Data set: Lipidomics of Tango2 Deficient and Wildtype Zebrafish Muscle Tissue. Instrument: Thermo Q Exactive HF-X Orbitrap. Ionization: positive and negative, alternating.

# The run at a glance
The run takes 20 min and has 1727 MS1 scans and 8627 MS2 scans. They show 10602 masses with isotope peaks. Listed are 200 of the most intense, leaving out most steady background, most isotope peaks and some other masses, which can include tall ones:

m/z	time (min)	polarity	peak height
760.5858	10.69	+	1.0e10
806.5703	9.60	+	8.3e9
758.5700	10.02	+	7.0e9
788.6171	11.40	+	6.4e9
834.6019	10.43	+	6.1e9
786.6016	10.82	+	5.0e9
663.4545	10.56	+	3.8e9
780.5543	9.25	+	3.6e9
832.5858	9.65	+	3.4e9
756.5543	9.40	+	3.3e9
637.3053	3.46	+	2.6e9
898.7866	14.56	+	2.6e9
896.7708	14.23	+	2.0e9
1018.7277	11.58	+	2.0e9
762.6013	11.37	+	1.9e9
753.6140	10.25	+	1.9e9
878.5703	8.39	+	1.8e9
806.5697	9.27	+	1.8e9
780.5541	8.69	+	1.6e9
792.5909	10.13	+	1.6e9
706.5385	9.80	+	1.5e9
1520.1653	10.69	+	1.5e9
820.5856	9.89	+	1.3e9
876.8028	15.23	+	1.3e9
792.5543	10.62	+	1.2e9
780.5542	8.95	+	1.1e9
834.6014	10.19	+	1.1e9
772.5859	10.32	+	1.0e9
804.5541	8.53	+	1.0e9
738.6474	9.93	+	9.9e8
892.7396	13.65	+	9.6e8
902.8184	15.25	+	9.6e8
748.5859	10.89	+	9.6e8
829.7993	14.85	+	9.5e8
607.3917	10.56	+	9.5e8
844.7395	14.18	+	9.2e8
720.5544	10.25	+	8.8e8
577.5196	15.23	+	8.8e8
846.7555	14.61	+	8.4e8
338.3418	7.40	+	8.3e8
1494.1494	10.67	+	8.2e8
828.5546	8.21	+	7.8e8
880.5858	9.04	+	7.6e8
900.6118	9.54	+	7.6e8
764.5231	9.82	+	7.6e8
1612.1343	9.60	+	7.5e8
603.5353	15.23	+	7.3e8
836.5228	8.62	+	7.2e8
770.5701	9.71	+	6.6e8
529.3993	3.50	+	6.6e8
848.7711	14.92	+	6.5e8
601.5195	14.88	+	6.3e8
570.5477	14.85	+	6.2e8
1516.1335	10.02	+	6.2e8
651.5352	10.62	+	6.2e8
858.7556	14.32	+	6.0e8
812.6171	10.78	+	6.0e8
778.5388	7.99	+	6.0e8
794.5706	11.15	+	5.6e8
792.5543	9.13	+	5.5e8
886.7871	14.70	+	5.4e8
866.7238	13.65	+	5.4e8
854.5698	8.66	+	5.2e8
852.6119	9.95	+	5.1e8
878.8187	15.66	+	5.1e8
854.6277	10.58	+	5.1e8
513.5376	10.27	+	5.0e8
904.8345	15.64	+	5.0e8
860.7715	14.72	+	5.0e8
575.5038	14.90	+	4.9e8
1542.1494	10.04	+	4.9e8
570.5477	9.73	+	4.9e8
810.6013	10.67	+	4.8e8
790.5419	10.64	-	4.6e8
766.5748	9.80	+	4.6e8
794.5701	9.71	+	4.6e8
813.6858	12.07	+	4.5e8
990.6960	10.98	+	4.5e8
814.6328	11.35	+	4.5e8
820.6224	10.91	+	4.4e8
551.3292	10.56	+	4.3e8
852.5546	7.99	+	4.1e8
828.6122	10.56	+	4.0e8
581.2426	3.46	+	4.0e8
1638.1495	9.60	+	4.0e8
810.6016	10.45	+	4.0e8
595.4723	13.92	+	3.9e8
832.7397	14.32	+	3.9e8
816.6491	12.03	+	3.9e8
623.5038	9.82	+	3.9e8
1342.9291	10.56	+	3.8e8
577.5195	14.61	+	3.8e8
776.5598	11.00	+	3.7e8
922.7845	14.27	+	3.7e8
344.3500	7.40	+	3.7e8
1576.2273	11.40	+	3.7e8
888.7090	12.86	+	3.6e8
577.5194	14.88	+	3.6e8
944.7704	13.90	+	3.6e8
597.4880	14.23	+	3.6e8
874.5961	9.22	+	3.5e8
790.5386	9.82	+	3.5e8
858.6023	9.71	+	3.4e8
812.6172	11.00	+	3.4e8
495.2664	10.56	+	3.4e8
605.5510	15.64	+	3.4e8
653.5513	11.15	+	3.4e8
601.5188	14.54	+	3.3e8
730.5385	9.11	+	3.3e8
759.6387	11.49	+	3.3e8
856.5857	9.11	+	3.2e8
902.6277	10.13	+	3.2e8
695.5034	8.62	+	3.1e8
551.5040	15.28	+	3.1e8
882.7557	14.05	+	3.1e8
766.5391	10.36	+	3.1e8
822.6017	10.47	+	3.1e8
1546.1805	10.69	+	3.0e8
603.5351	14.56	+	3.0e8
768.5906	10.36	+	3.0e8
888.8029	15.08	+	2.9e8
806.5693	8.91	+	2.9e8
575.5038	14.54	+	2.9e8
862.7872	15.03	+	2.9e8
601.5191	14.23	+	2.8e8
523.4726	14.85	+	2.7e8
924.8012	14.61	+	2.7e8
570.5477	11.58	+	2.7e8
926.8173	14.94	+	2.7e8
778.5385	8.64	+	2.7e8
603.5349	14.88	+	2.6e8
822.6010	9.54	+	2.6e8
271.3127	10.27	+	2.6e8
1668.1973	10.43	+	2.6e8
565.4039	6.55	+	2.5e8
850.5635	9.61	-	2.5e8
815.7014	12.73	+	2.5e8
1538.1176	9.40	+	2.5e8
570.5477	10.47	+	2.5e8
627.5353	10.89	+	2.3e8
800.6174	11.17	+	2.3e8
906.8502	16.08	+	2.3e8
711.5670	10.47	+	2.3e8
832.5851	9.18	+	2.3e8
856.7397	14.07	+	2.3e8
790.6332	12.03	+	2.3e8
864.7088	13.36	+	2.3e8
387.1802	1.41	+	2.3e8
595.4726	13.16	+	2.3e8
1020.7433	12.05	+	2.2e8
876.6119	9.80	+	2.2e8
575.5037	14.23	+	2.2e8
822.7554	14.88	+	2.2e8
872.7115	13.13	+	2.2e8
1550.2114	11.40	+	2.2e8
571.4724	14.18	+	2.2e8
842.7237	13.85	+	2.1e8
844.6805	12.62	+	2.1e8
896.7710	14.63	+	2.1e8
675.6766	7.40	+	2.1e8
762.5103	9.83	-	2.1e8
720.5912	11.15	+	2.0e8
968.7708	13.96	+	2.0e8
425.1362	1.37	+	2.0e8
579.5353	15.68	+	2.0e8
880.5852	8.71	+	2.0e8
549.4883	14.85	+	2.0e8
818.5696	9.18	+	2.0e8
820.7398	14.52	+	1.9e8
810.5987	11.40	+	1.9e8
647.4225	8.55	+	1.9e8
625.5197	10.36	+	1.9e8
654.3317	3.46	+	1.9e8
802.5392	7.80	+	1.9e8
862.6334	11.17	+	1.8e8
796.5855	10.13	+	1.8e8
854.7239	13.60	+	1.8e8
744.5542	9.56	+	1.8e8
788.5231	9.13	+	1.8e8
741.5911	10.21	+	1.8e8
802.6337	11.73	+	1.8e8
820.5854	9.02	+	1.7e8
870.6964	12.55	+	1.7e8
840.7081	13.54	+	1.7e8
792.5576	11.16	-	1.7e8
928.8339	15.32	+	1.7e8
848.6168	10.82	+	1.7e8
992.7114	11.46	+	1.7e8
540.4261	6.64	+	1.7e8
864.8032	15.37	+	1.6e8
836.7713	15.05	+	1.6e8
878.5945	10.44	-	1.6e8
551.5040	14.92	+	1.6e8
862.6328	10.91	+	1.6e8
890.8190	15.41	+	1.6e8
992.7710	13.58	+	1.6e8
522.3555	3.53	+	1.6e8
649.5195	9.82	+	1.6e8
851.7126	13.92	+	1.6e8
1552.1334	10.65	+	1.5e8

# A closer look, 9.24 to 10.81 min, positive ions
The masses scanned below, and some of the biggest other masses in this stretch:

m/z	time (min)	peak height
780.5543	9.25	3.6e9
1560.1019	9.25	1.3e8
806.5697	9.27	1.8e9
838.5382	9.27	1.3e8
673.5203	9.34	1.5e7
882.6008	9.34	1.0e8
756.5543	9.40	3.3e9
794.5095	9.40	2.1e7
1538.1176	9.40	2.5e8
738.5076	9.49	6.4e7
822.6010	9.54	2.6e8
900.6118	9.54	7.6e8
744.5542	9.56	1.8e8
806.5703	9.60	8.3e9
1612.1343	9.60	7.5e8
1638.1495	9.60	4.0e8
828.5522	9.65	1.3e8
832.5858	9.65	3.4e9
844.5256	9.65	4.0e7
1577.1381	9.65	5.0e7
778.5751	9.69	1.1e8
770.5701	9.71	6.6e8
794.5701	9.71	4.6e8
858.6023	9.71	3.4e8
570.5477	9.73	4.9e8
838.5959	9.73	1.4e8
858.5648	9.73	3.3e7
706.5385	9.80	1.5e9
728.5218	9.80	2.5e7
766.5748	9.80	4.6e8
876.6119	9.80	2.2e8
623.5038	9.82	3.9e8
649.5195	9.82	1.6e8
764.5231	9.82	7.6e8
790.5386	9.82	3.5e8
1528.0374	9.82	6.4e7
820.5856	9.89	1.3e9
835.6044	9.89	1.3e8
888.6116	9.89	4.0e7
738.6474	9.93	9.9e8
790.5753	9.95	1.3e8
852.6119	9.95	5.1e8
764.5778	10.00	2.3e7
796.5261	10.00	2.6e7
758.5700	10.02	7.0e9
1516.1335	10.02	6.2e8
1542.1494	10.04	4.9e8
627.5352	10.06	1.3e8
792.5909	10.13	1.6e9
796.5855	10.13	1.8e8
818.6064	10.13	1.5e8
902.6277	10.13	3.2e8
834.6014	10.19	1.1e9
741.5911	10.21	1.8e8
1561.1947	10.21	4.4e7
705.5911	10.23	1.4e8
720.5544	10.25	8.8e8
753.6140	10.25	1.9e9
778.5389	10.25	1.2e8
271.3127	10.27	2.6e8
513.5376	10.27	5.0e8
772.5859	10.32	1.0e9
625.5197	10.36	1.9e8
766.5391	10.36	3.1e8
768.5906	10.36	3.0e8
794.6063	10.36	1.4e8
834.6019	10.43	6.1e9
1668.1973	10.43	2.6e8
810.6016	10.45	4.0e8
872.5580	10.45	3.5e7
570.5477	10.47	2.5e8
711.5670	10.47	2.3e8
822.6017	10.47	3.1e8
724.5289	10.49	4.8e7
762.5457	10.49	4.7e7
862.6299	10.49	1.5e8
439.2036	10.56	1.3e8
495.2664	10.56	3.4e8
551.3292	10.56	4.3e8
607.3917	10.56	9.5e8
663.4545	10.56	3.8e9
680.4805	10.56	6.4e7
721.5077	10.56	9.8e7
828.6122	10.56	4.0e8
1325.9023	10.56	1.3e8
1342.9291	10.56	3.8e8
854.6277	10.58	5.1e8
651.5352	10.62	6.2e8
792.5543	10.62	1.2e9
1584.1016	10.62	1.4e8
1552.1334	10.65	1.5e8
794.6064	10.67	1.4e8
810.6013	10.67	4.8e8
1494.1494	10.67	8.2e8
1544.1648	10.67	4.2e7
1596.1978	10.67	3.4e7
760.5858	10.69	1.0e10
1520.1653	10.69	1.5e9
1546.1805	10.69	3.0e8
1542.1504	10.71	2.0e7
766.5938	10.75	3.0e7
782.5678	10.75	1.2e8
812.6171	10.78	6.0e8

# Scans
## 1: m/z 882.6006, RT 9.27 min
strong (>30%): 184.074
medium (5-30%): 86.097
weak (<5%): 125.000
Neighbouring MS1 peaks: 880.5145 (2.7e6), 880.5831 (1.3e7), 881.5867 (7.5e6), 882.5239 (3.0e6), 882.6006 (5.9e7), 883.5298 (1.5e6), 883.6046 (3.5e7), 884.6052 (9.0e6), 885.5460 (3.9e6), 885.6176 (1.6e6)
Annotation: Probably PC 44:10, C52H84NO8P, as [M+H]+.
Peak formulas, by exact mass:
  86.097 = C5H12N+
  184.074 = C5H15NO4P+

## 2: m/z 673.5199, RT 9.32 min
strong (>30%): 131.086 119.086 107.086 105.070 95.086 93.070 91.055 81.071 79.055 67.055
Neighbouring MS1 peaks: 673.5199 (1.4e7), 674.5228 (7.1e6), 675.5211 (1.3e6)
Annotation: Best ion formula, uncertain: C45H69O4+.
Peak formulas, by exact mass:
  67.055 = C5H7+
  79.055 = C6H7+
  81.071 = C6H9+
  91.055 = C7H7+
  93.070 = C7H9+
  95.086 = C7H11+
  105.070 = C8H9+
  107.086 = C8H11+
  119.086 = C9H11+
  131.086 = C10H11+

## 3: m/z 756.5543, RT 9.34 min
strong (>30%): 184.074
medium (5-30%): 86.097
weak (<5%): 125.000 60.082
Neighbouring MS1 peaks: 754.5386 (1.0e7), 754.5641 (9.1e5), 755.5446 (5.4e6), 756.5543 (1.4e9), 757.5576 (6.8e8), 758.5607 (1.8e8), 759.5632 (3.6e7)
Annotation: Ion C42H79NO8P+, likely [M+H]+ of C42H78NO8P; structure open. Likely class: Glycerophospholipids.
Peak formulas, by exact mass:
  86.097 = C5H12N+
  184.074 = C5H15NO4P+

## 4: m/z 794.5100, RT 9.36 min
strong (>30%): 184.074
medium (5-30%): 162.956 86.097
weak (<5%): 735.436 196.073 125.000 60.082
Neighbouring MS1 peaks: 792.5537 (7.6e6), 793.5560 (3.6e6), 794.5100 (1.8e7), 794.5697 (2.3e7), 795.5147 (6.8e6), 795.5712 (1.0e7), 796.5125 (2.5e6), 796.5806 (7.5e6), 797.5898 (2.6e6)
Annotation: Comes out with scan 3, and the two masses fit one molecule, C42H78NO8P, as [M+H]+ there and [M+K]+ here. [M+K]+ of C42H78NO8P; a weak lead is PE-NMe(16:0/20:3(8Z,11Z,14Z)), CCCCCC=CCC=CCC=CCCCCCCC(=O)OC(COC(=O)CCCCCCCCCCCCCCC)COP(=O)(O)OCCNC or something close to it. Likely class: Glycerophospholipids. Another ion of the same compound would help confirm this. The spectrum may be mixed.
Peak formulas, by exact mass:
  86.097 = C5H12N+
  162.956 = C2H5KO4P+

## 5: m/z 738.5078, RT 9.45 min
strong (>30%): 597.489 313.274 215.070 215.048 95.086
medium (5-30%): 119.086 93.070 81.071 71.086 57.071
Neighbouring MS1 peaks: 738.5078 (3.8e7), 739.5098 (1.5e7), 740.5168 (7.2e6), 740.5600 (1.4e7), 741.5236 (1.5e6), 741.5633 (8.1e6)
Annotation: Ion formula C41H73NO8P+; adduct and structure open. Likely class: Glycerophospholipids.
Peak formulas, by exact mass:
  57.071 = C4H9+
  71.086 = C5H11+
  81.071 = C6H9+
  93.070 = C7H9+
  95.086 = C7H11+
  119.086 = C9H11+
  215.048 = C9H12O4P+
  215.070 = C13H11O3+
  313.274 = C19H37O3+

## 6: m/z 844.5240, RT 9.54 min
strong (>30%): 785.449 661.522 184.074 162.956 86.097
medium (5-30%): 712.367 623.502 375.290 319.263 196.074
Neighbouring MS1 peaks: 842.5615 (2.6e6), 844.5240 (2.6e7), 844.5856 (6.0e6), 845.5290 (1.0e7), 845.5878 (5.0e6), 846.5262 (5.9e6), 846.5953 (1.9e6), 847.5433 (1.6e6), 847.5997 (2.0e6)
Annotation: Probably PC 38:6, C46H80NO8P, as [M+K]+. Another ion of the same compound would help confirm this.
Peak formulas, by exact mass:
  86.097 = C5H12N+
  162.956 = C2H5KO4P+
  319.263 = C21H35O2+
  375.290 = C24H39O3+

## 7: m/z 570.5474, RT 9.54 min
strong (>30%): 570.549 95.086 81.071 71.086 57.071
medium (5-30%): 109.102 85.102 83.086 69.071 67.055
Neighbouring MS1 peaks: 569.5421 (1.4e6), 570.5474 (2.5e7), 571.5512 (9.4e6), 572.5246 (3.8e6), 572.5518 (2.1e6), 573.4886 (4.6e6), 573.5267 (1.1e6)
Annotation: Precursor ion composition C35H72NO4+; no structure assigned.
Peak formulas, by exact mass:
  57.071 = C4H9+
  67.055 = C5H7+
  69.071 = C5H9+
  71.086 = C5H11+
  81.071 = C6H9+
  83.086 = C6H11+
  85.102 = C6H13+
  95.086 = C7H11+
  109.102 = C8H13+
  570.549 = precursor

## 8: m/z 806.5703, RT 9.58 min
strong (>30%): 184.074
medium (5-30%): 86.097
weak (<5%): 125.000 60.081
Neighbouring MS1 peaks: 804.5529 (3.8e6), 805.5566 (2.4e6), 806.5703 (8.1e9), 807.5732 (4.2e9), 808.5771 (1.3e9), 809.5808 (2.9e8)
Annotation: Comes out with scan 6, and together they fit one molecule, C46H80NO8P, as [M+K]+ there and [M+H]+ here. [M+H]+ of PC 38:6, C46H80NO8P.
Peak formulas, by exact mass:
  86.097 = C5H12N+
  184.074 = C5H15NO4P+

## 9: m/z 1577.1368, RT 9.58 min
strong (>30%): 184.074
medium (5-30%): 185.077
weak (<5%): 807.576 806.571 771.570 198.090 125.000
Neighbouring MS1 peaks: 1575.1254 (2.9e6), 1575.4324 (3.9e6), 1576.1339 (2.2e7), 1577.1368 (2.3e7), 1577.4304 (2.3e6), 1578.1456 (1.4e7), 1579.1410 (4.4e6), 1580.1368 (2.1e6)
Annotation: Probably PC 36:5, C44H78NO8P, as [2M+NH4]+. Another ion of the same compound would help confirm this.
Peak formulas, by exact mass:
  184.074 = C5H15NO4P+

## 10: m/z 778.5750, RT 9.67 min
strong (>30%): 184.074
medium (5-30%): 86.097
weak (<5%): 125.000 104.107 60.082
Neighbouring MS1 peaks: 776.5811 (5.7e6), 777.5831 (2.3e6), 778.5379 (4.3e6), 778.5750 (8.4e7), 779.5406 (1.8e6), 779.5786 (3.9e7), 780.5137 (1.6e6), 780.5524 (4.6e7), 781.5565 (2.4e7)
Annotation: Best ion formula, uncertain: C45H81NO7P+.
Peak formulas, by exact mass:
  86.097 = C5H12N+
  184.074 = C5H15NO4P+

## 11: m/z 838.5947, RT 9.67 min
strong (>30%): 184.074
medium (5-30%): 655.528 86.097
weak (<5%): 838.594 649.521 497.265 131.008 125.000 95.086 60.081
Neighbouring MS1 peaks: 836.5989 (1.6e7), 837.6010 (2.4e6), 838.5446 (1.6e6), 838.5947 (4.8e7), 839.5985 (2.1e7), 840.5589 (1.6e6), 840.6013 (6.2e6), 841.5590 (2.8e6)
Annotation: Best ion formula, uncertain: C47H85NO9P+. Another ion of the same compound would help confirm this.
Peak formulas, by exact mass:
  86.097 = C5H12N+
  184.074 = C5H15NO4P+
  649.521 = C36H74O7P+ (C11H11NO2 lost)
  655.528 = C35H76O8P+ (C12H9NO lost)
  838.594 = precursor

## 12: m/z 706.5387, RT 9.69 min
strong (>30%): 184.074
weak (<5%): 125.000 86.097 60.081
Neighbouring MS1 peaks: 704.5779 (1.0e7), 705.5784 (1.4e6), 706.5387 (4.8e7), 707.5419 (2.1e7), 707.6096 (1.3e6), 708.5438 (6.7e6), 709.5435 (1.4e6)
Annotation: [M+H]+ of PC 30:0, C38H76NO8P.
Peak formulas, by exact mass:
  86.097 = C5H12N+
  184.074 = C5H15NO4P+

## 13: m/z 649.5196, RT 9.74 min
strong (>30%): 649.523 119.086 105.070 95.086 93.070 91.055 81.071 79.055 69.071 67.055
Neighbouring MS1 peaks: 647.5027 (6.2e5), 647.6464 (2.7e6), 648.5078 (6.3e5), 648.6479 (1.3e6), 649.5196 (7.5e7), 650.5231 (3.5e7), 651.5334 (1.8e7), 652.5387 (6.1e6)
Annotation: Ion C43H69O4+, likely [M+H-H2O]+ of C43H70O5; structure open. Likely class: Glycerolipids.
Peak formulas, by exact mass:
  67.055 = C5H7+
  69.071 = C5H9+
  79.055 = C6H7+
  81.071 = C6H9+
  91.055 = C7H7+
  93.070 = C7H9+
  95.086 = C7H11+
  105.070 = C8H9+
  119.086 = C9H11+
  649.523 = precursor

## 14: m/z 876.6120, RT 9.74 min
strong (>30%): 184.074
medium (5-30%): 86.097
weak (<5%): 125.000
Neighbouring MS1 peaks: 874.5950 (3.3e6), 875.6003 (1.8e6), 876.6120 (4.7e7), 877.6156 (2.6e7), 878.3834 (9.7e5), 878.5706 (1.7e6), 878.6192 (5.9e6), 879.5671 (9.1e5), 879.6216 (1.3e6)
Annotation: Probably PC 42:7;O, C50H86NO9P, as [M+H]+.
Peak formulas, by exact mass:
  86.097 = C5H12N+
  184.074 = C5H15NO4P+

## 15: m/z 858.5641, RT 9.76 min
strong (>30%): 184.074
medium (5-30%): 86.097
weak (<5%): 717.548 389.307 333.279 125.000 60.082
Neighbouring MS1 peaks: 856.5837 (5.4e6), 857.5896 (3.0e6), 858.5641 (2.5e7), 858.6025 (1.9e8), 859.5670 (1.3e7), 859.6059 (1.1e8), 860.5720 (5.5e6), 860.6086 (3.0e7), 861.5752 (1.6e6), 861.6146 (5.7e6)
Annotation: Best ion formula, uncertain: C47H82NNaO9P+. Another ion of the same compound would help confirm this. The spectrum may be mixed.
Peak formulas, by exact mass:
  86.097 = C5H12N+

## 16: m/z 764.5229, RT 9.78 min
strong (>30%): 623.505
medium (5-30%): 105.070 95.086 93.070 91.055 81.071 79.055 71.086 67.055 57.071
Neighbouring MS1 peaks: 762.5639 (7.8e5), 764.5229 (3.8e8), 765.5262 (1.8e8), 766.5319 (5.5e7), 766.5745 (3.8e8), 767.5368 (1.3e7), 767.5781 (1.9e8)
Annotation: Ion formula C43H75NO8P+; adduct and structure open. Likely class: Glycerophospholipids.
Peak formulas, by exact mass:
  57.071 = C4H9+
  67.055 = C5H7+
  71.086 = C5H11+
  79.055 = C6H7+
  81.071 = C6H9+
  91.055 = C7H7+
  93.070 = C7H9+
  95.086 = C7H11+
  105.070 = C8H9+

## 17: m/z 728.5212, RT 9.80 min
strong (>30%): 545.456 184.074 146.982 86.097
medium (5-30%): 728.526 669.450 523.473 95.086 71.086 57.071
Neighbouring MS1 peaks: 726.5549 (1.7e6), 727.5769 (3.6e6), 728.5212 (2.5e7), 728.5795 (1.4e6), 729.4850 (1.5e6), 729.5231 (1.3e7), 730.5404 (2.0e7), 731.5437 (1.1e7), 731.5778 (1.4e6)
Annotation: Appears at about the same time as scan 12, and the two masses fit one molecule, C38H76NO8P, as [M+H]+ there and [M+Na]+ here. That would make the ion C38H76NNaO8P+.
Peak formulas, by exact mass:
  57.071 = C4H9+
  71.086 = C5H11+
  86.097 = C5H12N+
  95.086 = C7H11+
  146.982 = C2H5NaO4P+
  545.456 = C33H62NaO4+ (C5H14NO4P lost)
  669.450 = C35H67NaO8P+ (C3H9N lost)
  728.526 = precursor

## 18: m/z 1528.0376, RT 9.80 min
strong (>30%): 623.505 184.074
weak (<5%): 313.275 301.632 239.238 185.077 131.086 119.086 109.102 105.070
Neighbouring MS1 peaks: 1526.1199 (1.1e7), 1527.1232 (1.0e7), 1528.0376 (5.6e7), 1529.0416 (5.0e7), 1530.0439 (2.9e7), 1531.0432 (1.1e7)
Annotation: Ion formula C86H149N2O16P2+; adduct and structure open. Another ion of the same compound would help confirm this. Some main peaks are unassigned, so the spectrum may be mixed.

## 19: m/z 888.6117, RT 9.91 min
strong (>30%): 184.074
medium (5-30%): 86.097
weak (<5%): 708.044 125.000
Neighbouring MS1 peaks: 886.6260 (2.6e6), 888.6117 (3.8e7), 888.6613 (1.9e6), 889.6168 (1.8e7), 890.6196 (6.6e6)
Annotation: Ion C51H87NO9P+, likely [M+H]+ of C51H86NO9P; structure open. Likely class: Glycerophospholipids.
Peak formulas, by exact mass:
  86.097 = C5H12N+
  184.074 = C5H15NO4P+

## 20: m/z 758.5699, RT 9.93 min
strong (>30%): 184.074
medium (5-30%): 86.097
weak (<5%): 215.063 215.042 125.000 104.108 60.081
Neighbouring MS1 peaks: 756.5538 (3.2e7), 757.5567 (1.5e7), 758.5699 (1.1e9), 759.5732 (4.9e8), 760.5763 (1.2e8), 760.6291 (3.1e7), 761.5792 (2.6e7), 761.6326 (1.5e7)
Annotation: Fragments are those of a phosphatidylcholine. Mass fits PC 34:2, C42H80NO8P, as [M+H]+.
Peak formulas, by exact mass:
  86.097 = C5H12N+
  184.074 = C5H15NO4P+

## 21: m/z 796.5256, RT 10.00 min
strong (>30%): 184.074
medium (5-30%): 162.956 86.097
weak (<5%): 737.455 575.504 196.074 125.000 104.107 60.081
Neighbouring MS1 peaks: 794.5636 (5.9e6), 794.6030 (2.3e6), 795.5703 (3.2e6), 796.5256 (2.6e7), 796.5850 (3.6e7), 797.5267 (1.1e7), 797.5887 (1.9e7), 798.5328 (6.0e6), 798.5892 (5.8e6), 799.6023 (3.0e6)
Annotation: Elutes with scan 20, and the two masses fit one molecule, C42H80NO8P, as [M+H]+ there and [M+K]+ here. Probably PC 34:2, C42H80NO8P, as [M+K]+. Another ion of the same compound would help confirm this. The spectrum may be mixed.
Peak formulas, by exact mass:
  86.097 = C5H12N+
  162.956 = C2H5KO4P+

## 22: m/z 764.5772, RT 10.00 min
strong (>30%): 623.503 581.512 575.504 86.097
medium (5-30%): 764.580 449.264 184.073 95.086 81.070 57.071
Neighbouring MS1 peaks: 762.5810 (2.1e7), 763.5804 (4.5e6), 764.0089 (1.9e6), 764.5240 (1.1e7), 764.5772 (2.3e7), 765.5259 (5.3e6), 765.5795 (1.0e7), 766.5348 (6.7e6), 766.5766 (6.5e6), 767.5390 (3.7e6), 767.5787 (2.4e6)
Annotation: Low-mass fragments fit 95.086 C7H11+, 86.097 C5H12N+, 81.070 C6H9+, 57.071 C4H9+.

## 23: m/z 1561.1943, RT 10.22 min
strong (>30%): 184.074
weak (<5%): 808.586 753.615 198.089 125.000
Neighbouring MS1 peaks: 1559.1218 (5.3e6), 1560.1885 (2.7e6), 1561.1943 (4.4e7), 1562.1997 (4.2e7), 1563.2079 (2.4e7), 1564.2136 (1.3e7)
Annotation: Best ion formula, uncertain: C86H168N3O16P2+.
Peak formulas, by exact mass:
  184.074 = C5H15NO4P+

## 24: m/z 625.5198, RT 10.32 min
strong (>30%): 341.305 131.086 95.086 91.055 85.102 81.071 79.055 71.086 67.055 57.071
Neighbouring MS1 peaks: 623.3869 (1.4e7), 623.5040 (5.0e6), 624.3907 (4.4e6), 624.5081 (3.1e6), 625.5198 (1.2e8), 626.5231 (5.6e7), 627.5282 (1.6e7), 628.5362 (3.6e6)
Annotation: Ion C41H69O4+, likely [M+H-H2O]+ of C41H70O5; structure open. Likely class: Glycerolipids.
Peak formulas, by exact mass:
  57.071 = C4H9+
  67.055 = C5H7+
  71.086 = C5H11+
  79.055 = C6H7+
  81.071 = C6H9+
  85.102 = C6H13+
  91.055 = C7H7+
  95.086 = C7H11+
  131.086 = C10H11+
  341.305 = C21H41O3+

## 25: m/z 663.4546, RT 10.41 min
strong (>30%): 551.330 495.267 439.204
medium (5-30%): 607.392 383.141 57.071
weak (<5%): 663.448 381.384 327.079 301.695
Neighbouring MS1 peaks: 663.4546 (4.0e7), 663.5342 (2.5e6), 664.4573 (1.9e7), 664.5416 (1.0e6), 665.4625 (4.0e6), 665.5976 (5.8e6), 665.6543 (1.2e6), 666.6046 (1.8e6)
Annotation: Tris(2,4-di-tert-butylphenyl)phosphate, C42H63O4P, [M+H]+, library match (level 2). SMILES CC(C)(C)c1ccc(OP(=O)(Oc2ccc(C(C)(C)C)cc2C(C)(C)C)Oc2ccc(C(C)(C)C)cc2C(C)(C)C)c(C(C)(C)C)c1. (Organic phosphoric acids and derivatives).
Peak formulas, by exact mass:
  383.141 = C22H24O4P+
  439.204 = C26H32O4P+
  495.267 = C30H40O4P+ (C12H24 lost)
  551.330 = C34H48O4P+ (C8H16 lost)
  607.392 = C38H56O4P+ (C4H8 lost)

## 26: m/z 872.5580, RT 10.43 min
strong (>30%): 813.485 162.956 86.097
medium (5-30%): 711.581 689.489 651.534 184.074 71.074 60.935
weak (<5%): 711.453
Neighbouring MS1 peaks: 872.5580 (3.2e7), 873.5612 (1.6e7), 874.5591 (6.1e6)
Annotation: [M+K]+ of PC 40:6, C48H84NO8P. Another ion of the same compound would help confirm this.
Peak formulas, by exact mass:
  86.097 = C5H12N+
  162.956 = C2H5KO4P+
  711.453 = C41H69KO5P+ (C7H15NO3 lost)
  813.485 = C45H75KO8P+ (C3H9N lost)

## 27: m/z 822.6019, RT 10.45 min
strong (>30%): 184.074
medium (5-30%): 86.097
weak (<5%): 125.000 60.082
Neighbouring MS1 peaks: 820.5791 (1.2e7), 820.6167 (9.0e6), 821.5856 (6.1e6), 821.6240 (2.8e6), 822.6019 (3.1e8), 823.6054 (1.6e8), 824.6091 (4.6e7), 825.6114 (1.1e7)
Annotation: Best ion formula, uncertain: C47H85NO8P+.
Peak formulas, by exact mass:
  86.097 = C5H12N+
  184.074 = C5H15NO4P+

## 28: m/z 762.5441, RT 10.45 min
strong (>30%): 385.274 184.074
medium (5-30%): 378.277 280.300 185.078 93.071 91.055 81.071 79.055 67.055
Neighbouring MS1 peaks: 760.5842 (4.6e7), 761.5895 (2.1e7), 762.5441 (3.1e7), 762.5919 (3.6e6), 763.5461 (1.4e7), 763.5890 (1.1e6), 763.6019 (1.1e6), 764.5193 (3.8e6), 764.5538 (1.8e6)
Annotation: [M+H]+ of PC O-36:7, C44H76NO7P (rule-based lipid annotation). Only the total of carbons and double bonds is known.
Peak formulas, by exact mass:
  67.055 = C5H7+
  79.055 = C6H7+
  81.071 = C6H9+
  91.055 = C7H7+
  93.071 = C7H9+
  184.074 = C5H15NO4P+
  280.300 = C19H38N+
  378.277 = C19H41NO4P+

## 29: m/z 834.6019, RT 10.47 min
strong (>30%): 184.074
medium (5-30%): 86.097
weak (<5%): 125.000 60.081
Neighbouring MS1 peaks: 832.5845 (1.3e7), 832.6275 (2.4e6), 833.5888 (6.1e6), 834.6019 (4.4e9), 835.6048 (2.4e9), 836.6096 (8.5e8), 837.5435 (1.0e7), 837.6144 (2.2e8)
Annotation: Comes out with scan 26, and the two masses fit one molecule, C48H84NO8P, as [M+K]+ there and [M+H]+ here. [M+H]+ of PC 40:6, C48H84NO8P.
Peak formulas, by exact mass:
  86.097 = C5H12N+
  184.074 = C5H15NO4P+

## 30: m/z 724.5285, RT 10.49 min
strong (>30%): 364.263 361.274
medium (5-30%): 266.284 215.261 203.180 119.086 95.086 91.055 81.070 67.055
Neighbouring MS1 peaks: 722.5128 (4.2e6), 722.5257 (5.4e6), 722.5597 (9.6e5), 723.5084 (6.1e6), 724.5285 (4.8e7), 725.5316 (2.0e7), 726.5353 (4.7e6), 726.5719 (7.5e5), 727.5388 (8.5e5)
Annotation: Ion formula C41H75NO7P+; adduct and structure open. Likely class: Glycerophospholipids.
Peak formulas, by exact mass:
  67.055 = C5H7+
  81.070 = C6H9+
  91.055 = C7H7+
  95.086 = C7H11+
  119.086 = C9H11+
  203.180 = C15H23+
  361.274 = C23H37O3+
  364.263 = C18H39NO4P+

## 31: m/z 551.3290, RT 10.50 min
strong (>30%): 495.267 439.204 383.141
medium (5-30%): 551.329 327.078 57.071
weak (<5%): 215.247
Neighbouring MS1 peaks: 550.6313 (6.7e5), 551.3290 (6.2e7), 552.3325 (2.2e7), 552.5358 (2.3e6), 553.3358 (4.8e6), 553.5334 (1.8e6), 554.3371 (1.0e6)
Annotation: Appears at about the same time as scan 25, which has this ion among its fragments, so it may be a piece broken off in the ion source. Going by this scan only: [M+H]+ of C34H47O4P; best candidate, uncertain: bis(2,4-ditert-butylphenyl) phenyl phosphate, CC(C)(C)c1ccc(OP(=O)(Oc2ccccc2)Oc2ccc(C(C)(C)C)cc2C(C)(C)C)c(C(C)(C)C)c1. Likely class: Organic phosphoric acids and derivatives.
Peak formulas, by exact mass:
  57.071 = C4H9+
  327.078 = C18H16O4P+
  383.141 = C22H24O4P+ (C12H24 lost)
  439.204 = C26H32O4P+ (C8H16 lost)
  495.267 = C30H40O4P+ (C4H8 lost)
  551.329 = precursor
Candidates for C34H47O4P [M+H]+, with the chance of each:
  bis(2,4-ditert-butylphenyl) phenyl phosphate, CC(C)(C)c1ccc(OP(=O)(Oc2ccccc2)Oc2ccc(C(C)(C)C)cc2C(C)(C)C)c(C(C)(C)C)c1: 55%
  something else: 45%

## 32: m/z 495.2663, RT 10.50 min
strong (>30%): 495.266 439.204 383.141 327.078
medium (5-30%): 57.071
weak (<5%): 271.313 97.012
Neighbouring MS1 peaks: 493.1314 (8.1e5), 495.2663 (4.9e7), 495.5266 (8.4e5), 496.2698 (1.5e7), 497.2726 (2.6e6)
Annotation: Elutes with scan 25, which has this ion among its fragments, so it may be a piece broken off in the ion source. From this scan alone: Ion C30H40O4P+, likely [M+H]+ of C30H39O4P; structure open.
Peak formulas, by exact mass:
  57.071 = C4H9+
  327.078 = C18H16O4P+ (C12H24 lost)
  383.141 = C22H24O4P+ (C8H16 lost)
  439.204 = C26H32O4P+ (C4H8 lost)
  495.266 = precursor
Candidates for C30H39O4P [M+H]+, with the chance of each:
  tris(4-tert-butylphenyl) phosphate, CC(C)(C)c1ccc(OP(=O)(Oc2ccc(C(C)(C)C)cc2)Oc2ccc(C(C)(C)C)cc2)cc1: 23%
  Tris(tert-butylphenyl) phosphate, CC(C)(C)c1ccccc1OP(=O)(Oc1ccccc1C(C)(C)C)Oc1ccccc1C(C)(C)C: 8%
  something else: 69%

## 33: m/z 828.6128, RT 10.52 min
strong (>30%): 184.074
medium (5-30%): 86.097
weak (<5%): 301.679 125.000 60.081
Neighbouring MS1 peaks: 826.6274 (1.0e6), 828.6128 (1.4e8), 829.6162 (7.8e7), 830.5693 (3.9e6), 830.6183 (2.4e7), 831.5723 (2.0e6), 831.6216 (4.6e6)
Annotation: Best ion formula, uncertain: C46H87NO9P+. Another ion of the same compound would help confirm this.
Peak formulas, by exact mass:
  86.097 = C5H12N+
  184.074 = C5H15NO4P+

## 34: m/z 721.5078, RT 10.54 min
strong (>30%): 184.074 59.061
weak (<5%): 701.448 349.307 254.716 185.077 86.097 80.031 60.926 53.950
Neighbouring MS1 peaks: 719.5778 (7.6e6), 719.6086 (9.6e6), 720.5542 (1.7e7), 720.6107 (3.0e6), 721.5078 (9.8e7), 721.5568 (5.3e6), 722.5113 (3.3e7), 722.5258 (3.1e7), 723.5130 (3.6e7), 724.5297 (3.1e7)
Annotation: Best ion formula, uncertain: C44H70N2O4P+. Another ion of the same compound would help confirm this.
Peak formulas, by exact mass:
  59.061 = C2H7N2+
  184.074 = C5H15NO4P+

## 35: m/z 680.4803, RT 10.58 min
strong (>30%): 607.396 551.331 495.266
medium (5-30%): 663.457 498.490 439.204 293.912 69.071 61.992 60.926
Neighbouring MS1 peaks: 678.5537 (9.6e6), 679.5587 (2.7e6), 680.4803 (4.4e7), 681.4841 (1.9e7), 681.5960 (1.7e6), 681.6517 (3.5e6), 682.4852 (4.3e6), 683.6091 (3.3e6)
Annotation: Elutes with scan 25, and the two masses fit one molecule, C42H63O4P, as [M+H]+ there and [M+NH4]+ here. [M+NH4]+ of C42H63O4P; best candidate, uncertain: Tris(2,4-di-tert-butylphenyl)phosphate, CC(C)(C)c1ccc(OP(=O)(Oc2ccc(C(C)(C)C)cc2C(C)(C)C)Oc2ccc(C(C)(C)C)cc2C(C)(C)C)c(C(C)(C)C)c1. Likely class: Organic phosphoric acids and derivatives.
Peak formulas, by exact mass:
  69.071 = C5H9+
  439.204 = C26H32O4P+
  495.266 = C30H40O4P+ (C12H27N lost)
  551.331 = C34H48O4P+ (C8H19N lost)
  607.396 = C38H56O4P+ (C4H11N lost)
  663.457 = C42H64O4P+ (NH3 lost)
Candidates for C42H63O4P [M+NH4]+, with the chance of each:
  Tris(2,4-di-tert-butylphenyl)phosphate, CC(C)(C)c1ccc(OP(=O)(Oc2ccc(C(C)(C)C)cc2C(C)(C)C)Oc2ccc(C(C)(C)C)cc2C(C)(C)C)c(C(C)(C)C)c1: 66%
  tris(3,5-ditert-butylphenyl) phosphate, CC(C)(C)c1cc(OP(=O)(Oc2cc(C(C)(C)C)cc(C(C)(C)C)c2)Oc2cc(C(C)(C)C)cc(C(C)(C)C)c2)cc(C(C)(C)C)c1: 4%
  something else: 30%

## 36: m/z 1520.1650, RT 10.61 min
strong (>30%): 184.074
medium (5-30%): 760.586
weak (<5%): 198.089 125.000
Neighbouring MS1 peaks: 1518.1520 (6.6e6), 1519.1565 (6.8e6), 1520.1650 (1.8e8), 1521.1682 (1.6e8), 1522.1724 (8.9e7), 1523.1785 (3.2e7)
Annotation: Probably PC 34:1, C42H82NO8P, as [2M+H]+. Another ion of the same compound would help confirm this.
Peak formulas, by exact mass:
  184.074 = C5H15NO4P+

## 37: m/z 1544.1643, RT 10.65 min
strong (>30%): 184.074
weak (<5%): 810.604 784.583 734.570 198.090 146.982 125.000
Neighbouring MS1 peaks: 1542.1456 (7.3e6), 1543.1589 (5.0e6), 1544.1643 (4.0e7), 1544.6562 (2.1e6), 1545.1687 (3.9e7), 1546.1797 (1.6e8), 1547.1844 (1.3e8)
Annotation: Best ion formula, uncertain: C86H165N2O16P2+. Another ion of the same compound would help confirm this.
Peak formulas, by exact mass:
  184.074 = C5H15NO4P+

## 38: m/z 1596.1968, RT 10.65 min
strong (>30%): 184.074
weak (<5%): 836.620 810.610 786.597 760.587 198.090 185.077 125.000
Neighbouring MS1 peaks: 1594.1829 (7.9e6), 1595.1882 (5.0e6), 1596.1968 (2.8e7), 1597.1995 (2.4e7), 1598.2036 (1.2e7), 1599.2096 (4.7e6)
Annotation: Best ion formula, uncertain: C90H169N2O16P2+.
Peak formulas, by exact mass:
  184.074 = C5H15NO4P+

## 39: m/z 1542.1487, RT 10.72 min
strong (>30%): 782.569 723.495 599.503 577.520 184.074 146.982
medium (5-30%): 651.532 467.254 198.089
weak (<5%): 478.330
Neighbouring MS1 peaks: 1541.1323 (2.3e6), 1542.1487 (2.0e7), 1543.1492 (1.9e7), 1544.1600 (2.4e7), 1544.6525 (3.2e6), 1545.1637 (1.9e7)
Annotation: Elutes with scan 36, and together they fit one molecule, C42H82NO8P, as [2M+H]+ there and [2M+Na]+ here. So this ion is probably C84H164N2NaO16P2+.

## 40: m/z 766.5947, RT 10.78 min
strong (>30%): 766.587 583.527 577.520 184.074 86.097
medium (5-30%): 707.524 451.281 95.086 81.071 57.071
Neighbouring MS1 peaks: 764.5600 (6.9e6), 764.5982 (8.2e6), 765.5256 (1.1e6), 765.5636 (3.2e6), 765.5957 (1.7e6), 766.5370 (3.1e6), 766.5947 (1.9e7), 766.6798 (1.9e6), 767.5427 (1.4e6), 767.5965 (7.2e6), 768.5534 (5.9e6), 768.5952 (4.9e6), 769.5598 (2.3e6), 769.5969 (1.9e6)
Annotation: Neutral losses: C3H9N to 707.524. Low-mass fragments fit 95.086 C7H11+, 86.097 C5H12N+, 81.071 C6H9+, 57.071 C4H9+.

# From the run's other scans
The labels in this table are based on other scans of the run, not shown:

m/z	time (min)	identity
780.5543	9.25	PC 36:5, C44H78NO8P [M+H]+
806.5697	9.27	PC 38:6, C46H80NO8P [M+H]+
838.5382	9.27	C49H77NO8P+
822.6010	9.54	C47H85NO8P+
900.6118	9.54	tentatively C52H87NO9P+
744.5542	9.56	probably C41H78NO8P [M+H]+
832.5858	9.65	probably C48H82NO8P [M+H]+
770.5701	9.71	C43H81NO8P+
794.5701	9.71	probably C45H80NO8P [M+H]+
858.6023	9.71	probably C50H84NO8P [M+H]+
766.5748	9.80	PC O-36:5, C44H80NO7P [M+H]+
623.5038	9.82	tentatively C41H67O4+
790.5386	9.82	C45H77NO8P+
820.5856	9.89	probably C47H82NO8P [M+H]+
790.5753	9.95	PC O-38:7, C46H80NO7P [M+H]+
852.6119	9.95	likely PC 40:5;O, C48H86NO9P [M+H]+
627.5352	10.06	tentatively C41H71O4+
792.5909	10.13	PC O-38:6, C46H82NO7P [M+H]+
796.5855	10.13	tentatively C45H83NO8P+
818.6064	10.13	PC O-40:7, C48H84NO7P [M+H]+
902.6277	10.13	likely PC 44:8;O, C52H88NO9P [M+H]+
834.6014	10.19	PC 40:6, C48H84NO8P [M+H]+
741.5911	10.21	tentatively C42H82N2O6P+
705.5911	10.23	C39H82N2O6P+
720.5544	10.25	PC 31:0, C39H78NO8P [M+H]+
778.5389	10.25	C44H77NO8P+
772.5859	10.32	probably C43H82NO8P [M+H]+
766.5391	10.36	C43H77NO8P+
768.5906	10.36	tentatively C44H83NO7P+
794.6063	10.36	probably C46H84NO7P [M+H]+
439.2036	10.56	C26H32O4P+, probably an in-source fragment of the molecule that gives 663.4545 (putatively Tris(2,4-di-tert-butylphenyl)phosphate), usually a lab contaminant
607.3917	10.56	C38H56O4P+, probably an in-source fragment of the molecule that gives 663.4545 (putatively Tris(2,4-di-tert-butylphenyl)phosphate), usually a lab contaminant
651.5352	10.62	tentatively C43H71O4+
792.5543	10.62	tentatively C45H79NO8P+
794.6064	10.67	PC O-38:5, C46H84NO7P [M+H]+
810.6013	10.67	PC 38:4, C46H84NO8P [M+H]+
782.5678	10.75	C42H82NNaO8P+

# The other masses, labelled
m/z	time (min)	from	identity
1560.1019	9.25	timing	probably [2M+H]+ of the molecule that gives 780.5543 (PC 36:5)
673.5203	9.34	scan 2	tentatively C45H69O4+
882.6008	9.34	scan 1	likely PC 44:10, C52H84NO8P [M+H]+
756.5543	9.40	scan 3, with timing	probably [M+H]+ of the molecule that gives 794.5095 (tentatively PE-NMe(16:0/20:3(8Z,11Z,14Z)) or an isomer)
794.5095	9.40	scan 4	tentatively PE-NMe(16:0/20:3(8Z,11Z,14Z)) or an isomer, C42H78NO8P [M+K]+ (the spectrum may be mixed)
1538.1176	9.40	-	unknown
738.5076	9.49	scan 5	C41H73NO8P+
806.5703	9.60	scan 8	PC 38:6, C46H80NO8P [M+H]+
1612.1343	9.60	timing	probably [2M+H]+ of the molecule that gives 806.5703 (PC 38:6)
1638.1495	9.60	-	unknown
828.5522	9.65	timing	probably [M+Na]+ of the molecule that gives 806.5703 (PC 38:6)
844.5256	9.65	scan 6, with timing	probably [M+K]+ of the molecule that gives 806.5703 (PC 38:6)
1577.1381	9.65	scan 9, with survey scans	probably an isotope peak of 1576.1350, and not the ion that its scan alone suggests
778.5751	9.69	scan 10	tentatively C45H81NO7P+
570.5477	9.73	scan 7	C35H72NO4+
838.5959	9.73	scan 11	tentatively C47H85NO9P+
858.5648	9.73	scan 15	tentatively C47H82NNaO9P+ (the spectrum may be mixed)
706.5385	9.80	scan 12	PC 30:0, C38H76NO8P [M+H]+
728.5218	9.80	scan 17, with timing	probably [M+Na]+ of the molecule that gives 706.5385 (PC 30:0)
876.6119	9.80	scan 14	likely PC 42:7;O, C50H86NO9P [M+H]+
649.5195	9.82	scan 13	probably C43H70O5 [M+H-H2O]+
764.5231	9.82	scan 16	C43H75NO8P+
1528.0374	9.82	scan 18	probably C86H149N2O16P2+ (the spectrum may be mixed)
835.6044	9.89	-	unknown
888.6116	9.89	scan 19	probably C51H86NO9P [M+H]+
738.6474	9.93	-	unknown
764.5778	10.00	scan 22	unknown
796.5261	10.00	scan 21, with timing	probably [M+K]+ of the molecule that gives 758.5700 (PC 34:2)
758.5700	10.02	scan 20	PC 34:2, C42H80NO8P [M+H]+
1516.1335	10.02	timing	probably [2M+H]+ of the molecule that gives 758.5700 (PC 34:2)
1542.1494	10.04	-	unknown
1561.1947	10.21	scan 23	tentatively C86H168N3O16P2+
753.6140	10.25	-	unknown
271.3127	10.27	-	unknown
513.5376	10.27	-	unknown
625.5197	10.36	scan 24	probably C41H70O5 [M+H-H2O]+
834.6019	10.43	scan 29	PC 40:6, C48H84NO8P [M+H]+
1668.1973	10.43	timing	probably [2M+H]+ of the molecule that gives 834.6019 (PC 40:6)
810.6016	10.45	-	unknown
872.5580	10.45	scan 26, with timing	probably [M+K]+ of the molecule that gives 834.6019 (PC 40:6)
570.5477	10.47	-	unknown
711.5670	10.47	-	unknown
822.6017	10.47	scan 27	tentatively C47H85NO8P+
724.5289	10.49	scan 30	C41H75NO7P+
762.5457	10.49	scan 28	PC O-36:7, C44H76NO7P [M+H]+
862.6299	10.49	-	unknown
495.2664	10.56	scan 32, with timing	C30H40O4P+, probably an in-source fragment of the molecule that gives 663.4545 (putatively Tris(2,4-di-tert-butylphenyl)phosphate), usually a lab contaminant
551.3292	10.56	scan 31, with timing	tentatively bis(2,4-ditert-butylphenyl) phenyl phosphate, C34H47O4P [M+H]+, usually a lab contaminant, though it may just be an in-source fragment of the molecule that gives 663.4545 (putatively Tris(2,4-di-tert-butylphenyl)phosphate), usually a lab contaminant
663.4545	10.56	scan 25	putatively Tris(2,4-di-tert-butylphenyl)phosphate, C42H63O4P [M+H]+, usually a lab contaminant
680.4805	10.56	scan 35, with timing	probably [M+NH4]+ of the molecule that gives 663.4545 (putatively Tris(2,4-di-tert-butylphenyl)phosphate), usually a lab contaminant
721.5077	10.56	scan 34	tentatively C44H70N2O4P+
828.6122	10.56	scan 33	tentatively C46H87NO9P+
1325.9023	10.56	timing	probably [2M+H]+ of the molecule that gives 663.4545 (putatively Tris(2,4-di-tert-butylphenyl)phosphate), usually a lab contaminant
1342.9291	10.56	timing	probably [2M+NH4]+ of the molecule that gives 663.4545 (putatively Tris(2,4-di-tert-butylphenyl)phosphate), usually a lab contaminant
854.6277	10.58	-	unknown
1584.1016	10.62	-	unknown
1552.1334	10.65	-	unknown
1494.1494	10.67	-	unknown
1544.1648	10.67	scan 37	tentatively C86H165N2O16P2+
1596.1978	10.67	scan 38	tentatively C90H169N2O16P2+
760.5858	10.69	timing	probably [M+H]+ of the molecule that gives 1520.1653 (likely PC 34:1)
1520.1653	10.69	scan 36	likely PC 34:1, C42H82NO8P [2M+H]+
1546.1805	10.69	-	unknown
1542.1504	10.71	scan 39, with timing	probably [2M+Na]+ of the molecule that gives 1520.1653 (likely PC 34:1)
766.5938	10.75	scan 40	unknown
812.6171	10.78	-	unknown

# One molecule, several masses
- At 9.25 min, 2 masses probably come from one molecule, PC 36:5 (C44H78NO8P): 780.5543 [M+H]+ and 1560.1019 [2M+H]+.
- At 9.40 min, 2 masses probably come from one molecule, tentatively PE-NMe(16:0/20:3(8Z,11Z,14Z)) or an isomer (C42H78NO8P): 794.5095 [M+K]+ and 756.5543 [M+H]+.
- At 9.60 min, 4 masses probably come from one molecule, PC 38:6 (C46H80NO8P): 806.5703 [M+H]+, 828.5522 [M+Na]+, 844.5256 [M+K]+ and 1612.1343 [2M+H]+.
- At 9.80 min, 2 masses probably come from one molecule, PC 30:0 (C38H76NO8P): 706.5385 [M+H]+ and 728.5218 [M+Na]+.
- At 10.02 min, 3 masses probably come from one molecule, PC 34:2 (C42H80NO8P): 758.5700 [M+H]+, 796.5261 [M+K]+ and 1516.1335 [2M+H]+.
- At 10.43 min, 3 masses probably come from one molecule, PC 40:6 (C48H84NO8P): 834.6019 [M+H]+, 872.5580 [M+K]+ and 1668.1973 [2M+H]+.
- At 10.56 min, 7 masses probably come from one molecule, putatively Tris(2,4-di-tert-butylphenyl)phosphate (C42H63O4P), usually a lab contaminant: 663.4545 [M+H]+, 680.4805 [M+NH4]+, 1325.9023 [2M+H]+, 1342.9291 [2M+NH4]+, 439.2036 fragment, 495.2664 fragment and 607.3917 fragment.
- At 10.69 min, 3 masses probably come from one molecule, likely PC 34:1 (C42H82NO8P): 1520.1653 [2M+H]+, 760.5858 [M+H]+ and 1542.1504 [2M+Na]+.